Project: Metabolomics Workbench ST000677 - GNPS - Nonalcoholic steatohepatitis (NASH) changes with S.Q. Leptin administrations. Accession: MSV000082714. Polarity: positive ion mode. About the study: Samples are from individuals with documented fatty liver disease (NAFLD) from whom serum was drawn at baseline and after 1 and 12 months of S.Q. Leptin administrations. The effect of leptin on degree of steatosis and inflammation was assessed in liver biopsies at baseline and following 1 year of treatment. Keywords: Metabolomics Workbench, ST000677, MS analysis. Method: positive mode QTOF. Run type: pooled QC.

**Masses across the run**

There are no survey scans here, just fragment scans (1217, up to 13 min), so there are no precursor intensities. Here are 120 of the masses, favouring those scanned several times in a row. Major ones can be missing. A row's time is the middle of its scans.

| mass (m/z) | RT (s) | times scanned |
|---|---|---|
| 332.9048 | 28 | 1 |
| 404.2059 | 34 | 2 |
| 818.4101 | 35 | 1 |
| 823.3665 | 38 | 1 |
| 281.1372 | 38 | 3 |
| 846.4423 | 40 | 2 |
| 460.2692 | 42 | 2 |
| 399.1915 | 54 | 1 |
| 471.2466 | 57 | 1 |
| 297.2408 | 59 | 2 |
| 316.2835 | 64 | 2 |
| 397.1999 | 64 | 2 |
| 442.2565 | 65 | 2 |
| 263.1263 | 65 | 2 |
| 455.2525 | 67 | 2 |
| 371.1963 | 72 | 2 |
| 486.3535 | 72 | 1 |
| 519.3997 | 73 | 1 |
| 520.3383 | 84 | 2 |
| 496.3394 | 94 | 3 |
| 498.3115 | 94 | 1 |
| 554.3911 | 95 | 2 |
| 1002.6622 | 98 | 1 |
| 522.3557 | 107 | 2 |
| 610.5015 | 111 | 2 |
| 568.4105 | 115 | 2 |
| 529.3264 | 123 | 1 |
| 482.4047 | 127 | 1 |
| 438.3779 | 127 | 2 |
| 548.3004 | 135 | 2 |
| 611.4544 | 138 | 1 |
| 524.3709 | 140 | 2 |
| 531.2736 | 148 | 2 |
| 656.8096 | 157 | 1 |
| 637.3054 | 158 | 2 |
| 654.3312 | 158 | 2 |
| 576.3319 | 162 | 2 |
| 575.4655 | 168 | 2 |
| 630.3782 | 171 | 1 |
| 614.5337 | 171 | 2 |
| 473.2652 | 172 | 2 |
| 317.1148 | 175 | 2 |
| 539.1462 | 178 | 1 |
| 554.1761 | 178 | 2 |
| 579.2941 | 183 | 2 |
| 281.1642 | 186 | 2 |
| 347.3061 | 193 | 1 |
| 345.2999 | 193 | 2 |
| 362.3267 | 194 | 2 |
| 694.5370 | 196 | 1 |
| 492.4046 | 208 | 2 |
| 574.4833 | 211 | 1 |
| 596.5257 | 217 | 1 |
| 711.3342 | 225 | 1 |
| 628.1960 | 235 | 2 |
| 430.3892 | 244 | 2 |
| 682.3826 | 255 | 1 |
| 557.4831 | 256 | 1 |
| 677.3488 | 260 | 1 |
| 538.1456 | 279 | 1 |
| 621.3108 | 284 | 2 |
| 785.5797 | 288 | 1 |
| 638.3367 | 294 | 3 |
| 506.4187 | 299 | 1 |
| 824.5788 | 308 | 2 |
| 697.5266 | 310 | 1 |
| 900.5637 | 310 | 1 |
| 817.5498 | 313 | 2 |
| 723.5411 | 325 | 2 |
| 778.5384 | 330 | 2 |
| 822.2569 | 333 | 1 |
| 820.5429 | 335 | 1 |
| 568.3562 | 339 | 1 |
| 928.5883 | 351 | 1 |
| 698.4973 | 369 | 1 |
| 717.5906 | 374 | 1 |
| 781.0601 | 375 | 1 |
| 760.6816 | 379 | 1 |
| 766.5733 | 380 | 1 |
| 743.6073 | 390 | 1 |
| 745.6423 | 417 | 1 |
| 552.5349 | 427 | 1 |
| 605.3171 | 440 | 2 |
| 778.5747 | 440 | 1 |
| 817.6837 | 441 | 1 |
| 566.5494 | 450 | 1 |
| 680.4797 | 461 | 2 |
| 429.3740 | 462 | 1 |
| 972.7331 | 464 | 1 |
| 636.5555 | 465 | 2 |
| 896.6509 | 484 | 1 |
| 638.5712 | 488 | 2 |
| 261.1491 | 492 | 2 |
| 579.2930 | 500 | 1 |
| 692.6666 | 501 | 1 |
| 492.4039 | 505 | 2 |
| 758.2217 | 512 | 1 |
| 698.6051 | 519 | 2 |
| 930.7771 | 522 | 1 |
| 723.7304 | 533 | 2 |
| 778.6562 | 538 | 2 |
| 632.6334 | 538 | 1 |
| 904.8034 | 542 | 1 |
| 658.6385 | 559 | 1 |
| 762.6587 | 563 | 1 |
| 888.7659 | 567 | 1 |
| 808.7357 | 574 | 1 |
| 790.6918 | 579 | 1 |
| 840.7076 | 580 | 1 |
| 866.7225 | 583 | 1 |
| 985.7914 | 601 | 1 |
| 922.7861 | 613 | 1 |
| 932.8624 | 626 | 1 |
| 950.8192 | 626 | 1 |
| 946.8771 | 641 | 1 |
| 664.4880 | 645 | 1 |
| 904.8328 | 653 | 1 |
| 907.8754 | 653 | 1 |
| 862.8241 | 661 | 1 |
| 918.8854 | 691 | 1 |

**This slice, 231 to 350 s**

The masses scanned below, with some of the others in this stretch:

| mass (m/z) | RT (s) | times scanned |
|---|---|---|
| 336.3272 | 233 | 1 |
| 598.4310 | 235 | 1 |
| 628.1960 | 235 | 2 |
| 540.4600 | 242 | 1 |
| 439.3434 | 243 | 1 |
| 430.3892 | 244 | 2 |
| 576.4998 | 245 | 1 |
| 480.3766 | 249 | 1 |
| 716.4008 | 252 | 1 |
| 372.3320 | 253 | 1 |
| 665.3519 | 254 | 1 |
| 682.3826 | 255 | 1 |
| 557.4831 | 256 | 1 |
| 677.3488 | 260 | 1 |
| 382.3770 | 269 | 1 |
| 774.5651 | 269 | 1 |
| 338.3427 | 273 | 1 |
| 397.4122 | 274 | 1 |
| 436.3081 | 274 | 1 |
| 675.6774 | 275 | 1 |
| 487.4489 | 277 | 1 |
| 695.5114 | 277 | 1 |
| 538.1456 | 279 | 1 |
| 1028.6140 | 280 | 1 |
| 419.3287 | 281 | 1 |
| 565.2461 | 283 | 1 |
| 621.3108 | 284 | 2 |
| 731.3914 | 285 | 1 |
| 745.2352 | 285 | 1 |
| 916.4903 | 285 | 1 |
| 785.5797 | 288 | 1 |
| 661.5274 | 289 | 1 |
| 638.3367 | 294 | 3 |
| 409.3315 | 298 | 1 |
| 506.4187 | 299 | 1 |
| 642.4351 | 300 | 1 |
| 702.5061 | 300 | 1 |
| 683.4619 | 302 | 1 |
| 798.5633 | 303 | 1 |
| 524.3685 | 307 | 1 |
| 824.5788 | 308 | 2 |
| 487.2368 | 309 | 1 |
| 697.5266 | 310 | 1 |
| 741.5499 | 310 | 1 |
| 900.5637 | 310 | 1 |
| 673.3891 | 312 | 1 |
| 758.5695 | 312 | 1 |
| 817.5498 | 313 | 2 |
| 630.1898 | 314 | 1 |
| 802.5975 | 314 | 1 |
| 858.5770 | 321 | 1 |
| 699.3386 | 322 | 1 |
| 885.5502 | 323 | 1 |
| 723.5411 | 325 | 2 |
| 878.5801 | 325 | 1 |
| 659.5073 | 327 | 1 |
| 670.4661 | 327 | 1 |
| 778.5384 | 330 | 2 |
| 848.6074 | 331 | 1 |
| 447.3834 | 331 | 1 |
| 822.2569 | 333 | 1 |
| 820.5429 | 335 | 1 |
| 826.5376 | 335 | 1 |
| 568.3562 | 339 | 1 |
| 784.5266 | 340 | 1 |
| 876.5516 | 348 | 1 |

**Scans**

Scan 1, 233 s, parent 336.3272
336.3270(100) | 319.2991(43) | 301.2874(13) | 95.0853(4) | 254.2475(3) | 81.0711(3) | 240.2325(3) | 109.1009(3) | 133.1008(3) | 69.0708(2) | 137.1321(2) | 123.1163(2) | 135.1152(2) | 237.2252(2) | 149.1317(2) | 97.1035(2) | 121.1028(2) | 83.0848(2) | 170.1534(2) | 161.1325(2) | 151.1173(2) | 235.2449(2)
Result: Ion formula C22H42NO+; adduct and structure open. Estimated probability 0.99.
Peak assignments: 336.3270: C22H42NO+ precursor; 319.2991: C22H39O+ (NH3 lost); 301.2874: C22H37+ (H2O + NH3 lost); 254.2475: C16H32NO+ (C6H10 lost); 240.2325: C15H30NO+ (C7H12 lost); 170.1534: C10H20NO+; 149.1317: C11H17+; 137.1321: C10H17+; 133.1008: C10H13+; 123.1163: C9H15+; 109.1009: C8H13+; 95.0853: C7H11+; 83.0848: C6H11+; 69.0708: C5H9+

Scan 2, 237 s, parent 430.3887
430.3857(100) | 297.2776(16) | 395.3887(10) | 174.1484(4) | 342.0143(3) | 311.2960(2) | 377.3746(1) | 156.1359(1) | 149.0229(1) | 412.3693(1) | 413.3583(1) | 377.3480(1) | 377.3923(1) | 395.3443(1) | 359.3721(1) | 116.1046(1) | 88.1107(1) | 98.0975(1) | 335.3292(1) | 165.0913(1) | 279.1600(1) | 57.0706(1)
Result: Best ion formula, uncertain: C25H52NO4+. Estimated probability 0.78.
Peak assignments: 430.3857: C25H52NO4+ precursor; 335.3292: C23H43O+; 311.2960: C20H39O2+; 297.2776: C19H37O2+; 174.1484: C9H20NO2+; 165.0913: C10H13O2+

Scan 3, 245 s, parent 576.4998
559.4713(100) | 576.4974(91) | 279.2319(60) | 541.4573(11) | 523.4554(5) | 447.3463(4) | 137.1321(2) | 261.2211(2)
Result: C36H66NO4+; most likely C36H62O4 as [M+NH4]+. No structure assigned. Estimated probability 0.98.
Peak assignments: 576.4974: C36H66NO4+ precursor; 559.4713: C36H63O4+ (NH3 lost); 541.4573: C36H61O3+ (H2O + NH3 lost); 279.2319: C18H31O2+

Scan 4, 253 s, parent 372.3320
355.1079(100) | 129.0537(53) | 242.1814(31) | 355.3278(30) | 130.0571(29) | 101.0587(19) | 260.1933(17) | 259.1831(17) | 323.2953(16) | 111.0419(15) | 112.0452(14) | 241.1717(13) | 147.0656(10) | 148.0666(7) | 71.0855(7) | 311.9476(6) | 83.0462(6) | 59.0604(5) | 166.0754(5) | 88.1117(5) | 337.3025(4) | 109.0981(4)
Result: Fragments with one fitting formula: 88.1117 C5H14N+, 71.0855 C5H11+, 59.0604 C2H7N2+.

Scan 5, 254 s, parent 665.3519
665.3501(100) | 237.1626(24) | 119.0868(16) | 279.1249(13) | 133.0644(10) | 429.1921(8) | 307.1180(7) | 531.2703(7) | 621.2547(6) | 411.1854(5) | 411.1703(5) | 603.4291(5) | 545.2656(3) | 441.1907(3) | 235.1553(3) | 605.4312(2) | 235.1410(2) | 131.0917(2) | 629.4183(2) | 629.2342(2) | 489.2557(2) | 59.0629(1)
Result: Formula only (level 4): ion C38H43F2N8O+; adduct uncertain.
Peak assignments: 665.3501: C38H43F2N8O+ precursor; 531.2703: C30H33F2N6O+; 441.1907: C27H23F2N4+; 429.1921: C23H22FN8+; 411.1703: C24H20FN6+; 279.1249: C16H15N4O+; 235.1553: C12H19N4O+; 133.0644: C9H9O+; 131.0917: C4H11N4O+; 119.0868: C6H12FO+

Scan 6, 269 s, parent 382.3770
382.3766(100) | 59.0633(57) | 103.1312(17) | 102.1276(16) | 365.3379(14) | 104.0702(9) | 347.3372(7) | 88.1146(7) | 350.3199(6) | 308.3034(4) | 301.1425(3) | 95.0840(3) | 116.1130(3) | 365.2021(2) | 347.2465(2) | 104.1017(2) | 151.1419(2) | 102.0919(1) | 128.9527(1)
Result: Fragments with one fitting formula: 104.0702 C4H10NO2+, 102.1276 C6H16N+.

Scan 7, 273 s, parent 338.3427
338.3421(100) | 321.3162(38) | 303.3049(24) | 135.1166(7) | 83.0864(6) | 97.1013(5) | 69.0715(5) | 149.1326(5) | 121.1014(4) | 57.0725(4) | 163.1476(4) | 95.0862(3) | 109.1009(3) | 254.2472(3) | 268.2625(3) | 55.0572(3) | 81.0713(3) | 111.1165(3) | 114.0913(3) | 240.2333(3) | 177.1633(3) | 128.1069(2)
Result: FA 22:1 amide, C22H43NO, [M+H]+ (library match).
Peak assignments: 338.3421: C22H44NO+ precursor; 321.3162: C22H41O+ (NH3 lost); 303.3049: C22H39+ (H2O + NH3 lost); 254.2472: C16H32NO+ (C6H12 lost); 240.2333: C15H30NO+ (C7H14 lost); 177.1633: C13H21+; 163.1476: C12H19+; 149.1326: C11H17+; 135.1166: C10H15+; 128.1069: C7H14NO+; 121.1014: C9H13+; 114.0913: C6H12NO+; 111.1165: C8H15+; 109.1009: C8H13+; 97.1013: C7H13+; 95.0862: C7H11+; 83.0864: C6H11+

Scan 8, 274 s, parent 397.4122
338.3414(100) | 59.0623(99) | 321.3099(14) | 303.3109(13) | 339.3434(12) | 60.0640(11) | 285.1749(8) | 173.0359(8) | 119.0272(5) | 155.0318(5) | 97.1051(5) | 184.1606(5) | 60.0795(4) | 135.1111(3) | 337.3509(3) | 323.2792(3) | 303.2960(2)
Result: Best ion formula, uncertain: C25H53N2O+. This scan alone may not settle the call.

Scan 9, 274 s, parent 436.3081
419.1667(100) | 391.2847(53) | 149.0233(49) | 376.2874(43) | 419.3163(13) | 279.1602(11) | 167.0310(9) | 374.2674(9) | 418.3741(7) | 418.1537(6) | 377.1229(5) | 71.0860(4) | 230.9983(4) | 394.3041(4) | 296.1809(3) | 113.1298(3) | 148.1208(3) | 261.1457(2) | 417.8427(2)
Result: Precursor loses CH3NO to 391.2847, C2H4O2 to 376.2874.

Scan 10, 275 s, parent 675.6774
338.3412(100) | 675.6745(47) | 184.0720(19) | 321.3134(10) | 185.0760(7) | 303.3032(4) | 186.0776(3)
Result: Appears at about the same time as scan 7, and together they fit one molecule, C22H43NO, as [M+H]+ there and [2M+H]+ here. The ion is then C44H87N2O2+.
Peak assignments: 675.6745: C44H87N2O2+ precursor; 338.3412: C22H44NO+; 321.3134: C22H41O+; 303.3032: C22H39+

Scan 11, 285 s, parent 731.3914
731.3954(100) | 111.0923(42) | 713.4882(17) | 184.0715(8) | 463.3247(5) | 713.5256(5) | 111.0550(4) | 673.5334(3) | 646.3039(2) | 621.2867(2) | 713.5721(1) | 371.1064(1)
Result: Fragments with one fitting formula: 111.0923 C6H11N2+, 111.0550 C5H7N2O+.

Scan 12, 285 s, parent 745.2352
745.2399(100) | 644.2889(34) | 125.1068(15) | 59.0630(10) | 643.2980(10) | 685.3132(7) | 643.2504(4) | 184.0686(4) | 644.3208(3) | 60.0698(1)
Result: Tentative formulas, best first: C33H42ClN8O6S2+, score 0.09. Fragments with one fitting formula: 125.1068 C7H13N2+.

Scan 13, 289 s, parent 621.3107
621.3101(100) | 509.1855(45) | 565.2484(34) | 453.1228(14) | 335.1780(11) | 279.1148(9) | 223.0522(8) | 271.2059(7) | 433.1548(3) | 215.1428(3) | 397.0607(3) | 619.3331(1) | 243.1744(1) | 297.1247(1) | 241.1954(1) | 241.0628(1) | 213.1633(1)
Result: C33H51O7P2+; most likely C33H50O7P2 as [M+H]+. No structure assigned. Estimated probability 0.94. Class: Benzene and substituted derivatives.
Peak assignments: 621.3101: C33H51O7P2+ precursor; 565.2484: C29H43O7P2+ (C4H8 lost); 509.1855: C25H35O7P2+; 453.1228: C21H27O7P2+; 433.1548: C19H31O7P2+; 397.0607: C17H19O7P2+; 271.2059: C19H27O+; 223.0522: C11H12O3P+; 215.1428: C15H19O+

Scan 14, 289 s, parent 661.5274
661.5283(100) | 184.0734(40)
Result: C36H74N2O6P+; most likely C36H73N2O6P as [M+H]+. No structure assigned. Estimated probability 0.99. Class: Sphingolipids.
Peak assignments: 661.5283: C36H74N2O6P+ precursor; 184.0734: C5H15NO4P+

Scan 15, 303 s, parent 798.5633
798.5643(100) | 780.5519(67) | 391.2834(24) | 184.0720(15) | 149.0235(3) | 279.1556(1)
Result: C44H81NO9P+; most likely C44H80NO9P as [M+H]+. No structure assigned. Estimated probability 0.91.
Peak assignments: 798.5643: C44H81NO9P+ precursor; 780.5519: C44H79NO8P+ (H2O lost); 391.2834: C24H39O4+; 184.0720: C5H15NO4P+; 149.0235: C8H5O3+

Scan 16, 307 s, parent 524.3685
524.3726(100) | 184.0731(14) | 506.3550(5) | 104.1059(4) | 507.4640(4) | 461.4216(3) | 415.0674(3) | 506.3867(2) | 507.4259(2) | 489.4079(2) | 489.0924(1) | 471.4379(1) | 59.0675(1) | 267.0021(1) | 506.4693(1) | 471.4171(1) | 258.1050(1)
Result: [M+H]+ of LPC 18:0, C26H54NO7P (rule-based lipid annotation).
Peak assignments: 524.3726: C26H55NO7P+ precursor; 184.0731: C5H15NO4P+; 104.1059: C5H14NO+

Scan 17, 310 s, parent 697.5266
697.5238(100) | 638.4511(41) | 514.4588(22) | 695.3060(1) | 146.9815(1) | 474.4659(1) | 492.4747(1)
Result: Lipid SM 32:1;O2 (C37H75N2O6P, [M+Na]+); chains and positions are not fixed. Estimated probability 0.96.
Peak assignments: 697.5238: C37H75N2NaO6P+ precursor; 638.4511: C34H66NNaO6P+ (C3H9N lost)

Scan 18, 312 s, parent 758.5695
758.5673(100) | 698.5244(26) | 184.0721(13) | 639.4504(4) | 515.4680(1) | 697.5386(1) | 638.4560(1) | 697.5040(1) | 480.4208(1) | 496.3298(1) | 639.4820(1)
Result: Lipid: PC 34:2 (C42H80NO8P, [M+H]+).
Peak assignments: 758.5673: C42H81NO8P+ precursor; 698.5244: C40H75O7P+•; 515.4680: C31H63O5+; 184.0721: C5H15NO4P+

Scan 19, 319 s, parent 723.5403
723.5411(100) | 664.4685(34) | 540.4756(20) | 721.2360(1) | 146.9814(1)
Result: C39H77N2NaO6P+; most likely C39H77N2O6P as [M+Na]+. No structure assigned. Estimated probability 0.97.
Peak assignments: 723.5411: C39H77N2NaO6P+ precursor; 664.4685: C36H68NNaO6P+ (C3H9N lost)

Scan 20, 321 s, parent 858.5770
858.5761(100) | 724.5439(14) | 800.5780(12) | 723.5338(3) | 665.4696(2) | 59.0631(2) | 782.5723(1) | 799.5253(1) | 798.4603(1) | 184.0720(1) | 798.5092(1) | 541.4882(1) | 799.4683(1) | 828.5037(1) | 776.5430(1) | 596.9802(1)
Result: Best ion formula, uncertain: C50H76N5O7+. Another ion of the same compound would help confirm this. Estimated probability 0.65.
Peak assignments: 858.5761: C50H76N5O7+ precursor; 800.5780: C49H76N4O5+•; 799.5253: C49H71N2O7+ (CH5N3 lost); 798.5092: C48H68N3O7+ (C2H8N2 lost); 724.5439: C47H70N3O3+

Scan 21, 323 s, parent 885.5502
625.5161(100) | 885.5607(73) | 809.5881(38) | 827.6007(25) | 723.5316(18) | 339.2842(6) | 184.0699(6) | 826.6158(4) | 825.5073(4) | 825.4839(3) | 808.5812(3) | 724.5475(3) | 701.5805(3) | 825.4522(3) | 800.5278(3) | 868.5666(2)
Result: Best ion formula, uncertain: C47H82O13P+. Another ion of the same compound would help confirm this. Estimated probability 0.68.
Peak assignments: 723.5316: C42H76O7P+

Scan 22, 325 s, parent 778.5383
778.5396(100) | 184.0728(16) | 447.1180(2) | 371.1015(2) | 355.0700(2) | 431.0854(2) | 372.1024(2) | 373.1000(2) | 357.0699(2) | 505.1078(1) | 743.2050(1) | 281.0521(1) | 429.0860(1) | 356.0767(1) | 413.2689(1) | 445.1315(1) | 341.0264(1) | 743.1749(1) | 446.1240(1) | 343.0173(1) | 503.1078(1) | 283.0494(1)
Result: Fragments are those of a phosphatidylcholine. Mass fits PC 36:6, C44H76NO8P, as [M+H]+.
Peak assignments: 778.5396: C44H77NO8P+ precursor; 371.1015: C20H20O5P+; 184.0728: C5H15NO4P+

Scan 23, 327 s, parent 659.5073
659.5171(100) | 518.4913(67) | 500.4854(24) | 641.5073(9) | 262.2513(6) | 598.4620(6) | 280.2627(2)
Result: Best ion formula, uncertain: C36H72N2O6P+. This scan alone may not settle the call. Estimated probability 0.70.
Peak assignments: 659.5171: C36H72N2O6P+ precursor; 598.4620: C34H65NO5P+ (C2H7NO lost); 518.4913: C34H64NO2+; 500.4854: C34H62NO+; 262.2513: C18H32N+

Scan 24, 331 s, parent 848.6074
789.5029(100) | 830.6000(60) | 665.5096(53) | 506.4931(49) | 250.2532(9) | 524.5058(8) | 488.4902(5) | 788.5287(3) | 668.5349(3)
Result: Ion formula C45H86NO13+; adduct and structure open. Estimated probability 0.99.
Peak assignments: 830.6000: C45H84NO12+ (H2O lost); 524.5058: C33H66NO3+; 506.4931: C33H64NO2+; 250.2532: C17H32N+

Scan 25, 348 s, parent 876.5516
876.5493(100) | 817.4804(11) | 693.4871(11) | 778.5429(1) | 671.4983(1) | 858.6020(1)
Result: C50H80NNaO8P+; most likely C50H80NO8P as [M+Na]+. No structure assigned. This scan alone may not settle the call. Estimated probability 0.85.
Peak assignments: 876.5493: C50H80NNaO8P+ precursor; 817.4804: C47H71NaO8P+ (C3H9N lost)

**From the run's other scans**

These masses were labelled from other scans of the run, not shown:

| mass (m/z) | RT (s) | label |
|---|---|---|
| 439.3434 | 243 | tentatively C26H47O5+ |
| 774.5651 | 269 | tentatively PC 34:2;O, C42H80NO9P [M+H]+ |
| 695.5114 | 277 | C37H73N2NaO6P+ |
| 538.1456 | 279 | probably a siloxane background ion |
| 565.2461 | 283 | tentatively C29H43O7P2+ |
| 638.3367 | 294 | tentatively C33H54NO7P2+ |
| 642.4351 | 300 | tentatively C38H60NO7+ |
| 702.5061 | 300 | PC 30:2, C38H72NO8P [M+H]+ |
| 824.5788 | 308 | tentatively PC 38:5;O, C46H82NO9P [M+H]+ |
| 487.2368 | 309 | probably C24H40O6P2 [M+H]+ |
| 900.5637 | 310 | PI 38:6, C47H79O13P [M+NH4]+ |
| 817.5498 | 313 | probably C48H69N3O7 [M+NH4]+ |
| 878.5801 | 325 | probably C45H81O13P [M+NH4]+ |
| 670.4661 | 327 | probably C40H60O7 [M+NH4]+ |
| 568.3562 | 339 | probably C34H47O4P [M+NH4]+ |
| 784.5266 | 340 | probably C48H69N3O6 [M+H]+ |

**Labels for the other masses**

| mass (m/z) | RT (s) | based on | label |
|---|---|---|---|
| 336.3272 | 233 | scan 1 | C22H42NO+ |
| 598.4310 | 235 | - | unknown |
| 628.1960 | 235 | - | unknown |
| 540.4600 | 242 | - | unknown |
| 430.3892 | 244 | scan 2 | tentatively C25H52NO4+ |
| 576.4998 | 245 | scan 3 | probably C36H62O4 [M+NH4]+ |
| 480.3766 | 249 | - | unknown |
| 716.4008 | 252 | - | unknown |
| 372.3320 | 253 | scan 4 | unknown |
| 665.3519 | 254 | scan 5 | C38H43F2N8O+ |
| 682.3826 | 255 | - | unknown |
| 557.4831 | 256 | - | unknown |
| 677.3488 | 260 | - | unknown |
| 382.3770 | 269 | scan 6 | unknown |
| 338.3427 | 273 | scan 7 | putatively FA 22:1 amide, C22H43NO [M+H]+, usually a lab contaminant |
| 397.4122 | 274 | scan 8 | tentatively C25H53N2O+ |
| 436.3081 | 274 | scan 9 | unknown |
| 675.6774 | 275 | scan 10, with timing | probably [2M+H]+ of the molecule that gives 338.3427 (putatively FA 22:1 amide), usually a lab contaminant |
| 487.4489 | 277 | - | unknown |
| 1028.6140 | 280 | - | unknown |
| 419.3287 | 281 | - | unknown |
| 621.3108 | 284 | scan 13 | probably C33H50O7P2 [M+H]+ |
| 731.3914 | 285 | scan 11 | unknown |
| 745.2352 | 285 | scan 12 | unknown |
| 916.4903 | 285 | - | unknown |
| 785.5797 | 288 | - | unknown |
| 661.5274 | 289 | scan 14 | probably C36H73N2O6P [M+H]+ |
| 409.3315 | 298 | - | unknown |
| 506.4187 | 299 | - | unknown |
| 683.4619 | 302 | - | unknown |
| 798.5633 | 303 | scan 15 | probably C44H80NO9P [M+H]+ |
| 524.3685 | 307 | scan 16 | LPC 18:0, C26H54NO7P [M+H]+ |
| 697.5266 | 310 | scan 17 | SM 32:1;O2, C37H75N2O6P [M+Na]+ |
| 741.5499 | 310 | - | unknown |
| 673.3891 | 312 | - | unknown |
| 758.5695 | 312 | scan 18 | PC 34:2, C42H80NO8P [M+H]+ |
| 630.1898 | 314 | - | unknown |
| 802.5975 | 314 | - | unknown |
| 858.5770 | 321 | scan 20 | tentatively C50H76N5O7+ |
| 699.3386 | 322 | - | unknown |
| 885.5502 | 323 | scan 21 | tentatively C47H82O13P+ |
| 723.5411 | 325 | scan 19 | probably C39H77N2O6P [M+Na]+ |
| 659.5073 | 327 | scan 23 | tentatively C36H72N2O6P+ |
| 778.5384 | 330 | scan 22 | PC 36:6, C44H76NO8P [M+H]+ |
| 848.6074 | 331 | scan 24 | C45H86NO13+ |
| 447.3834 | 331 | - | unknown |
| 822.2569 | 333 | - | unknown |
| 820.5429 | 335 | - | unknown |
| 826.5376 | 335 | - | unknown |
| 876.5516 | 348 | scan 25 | probably C50H80NO8P [M+Na]+ |

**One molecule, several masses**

- At 273 s, 2 masses probably come from one molecule, putatively FA 22:1 amide (C22H43NO), usually a lab contaminant: 338.3427 [M+H]+ and 675.6774 [2M+H]+.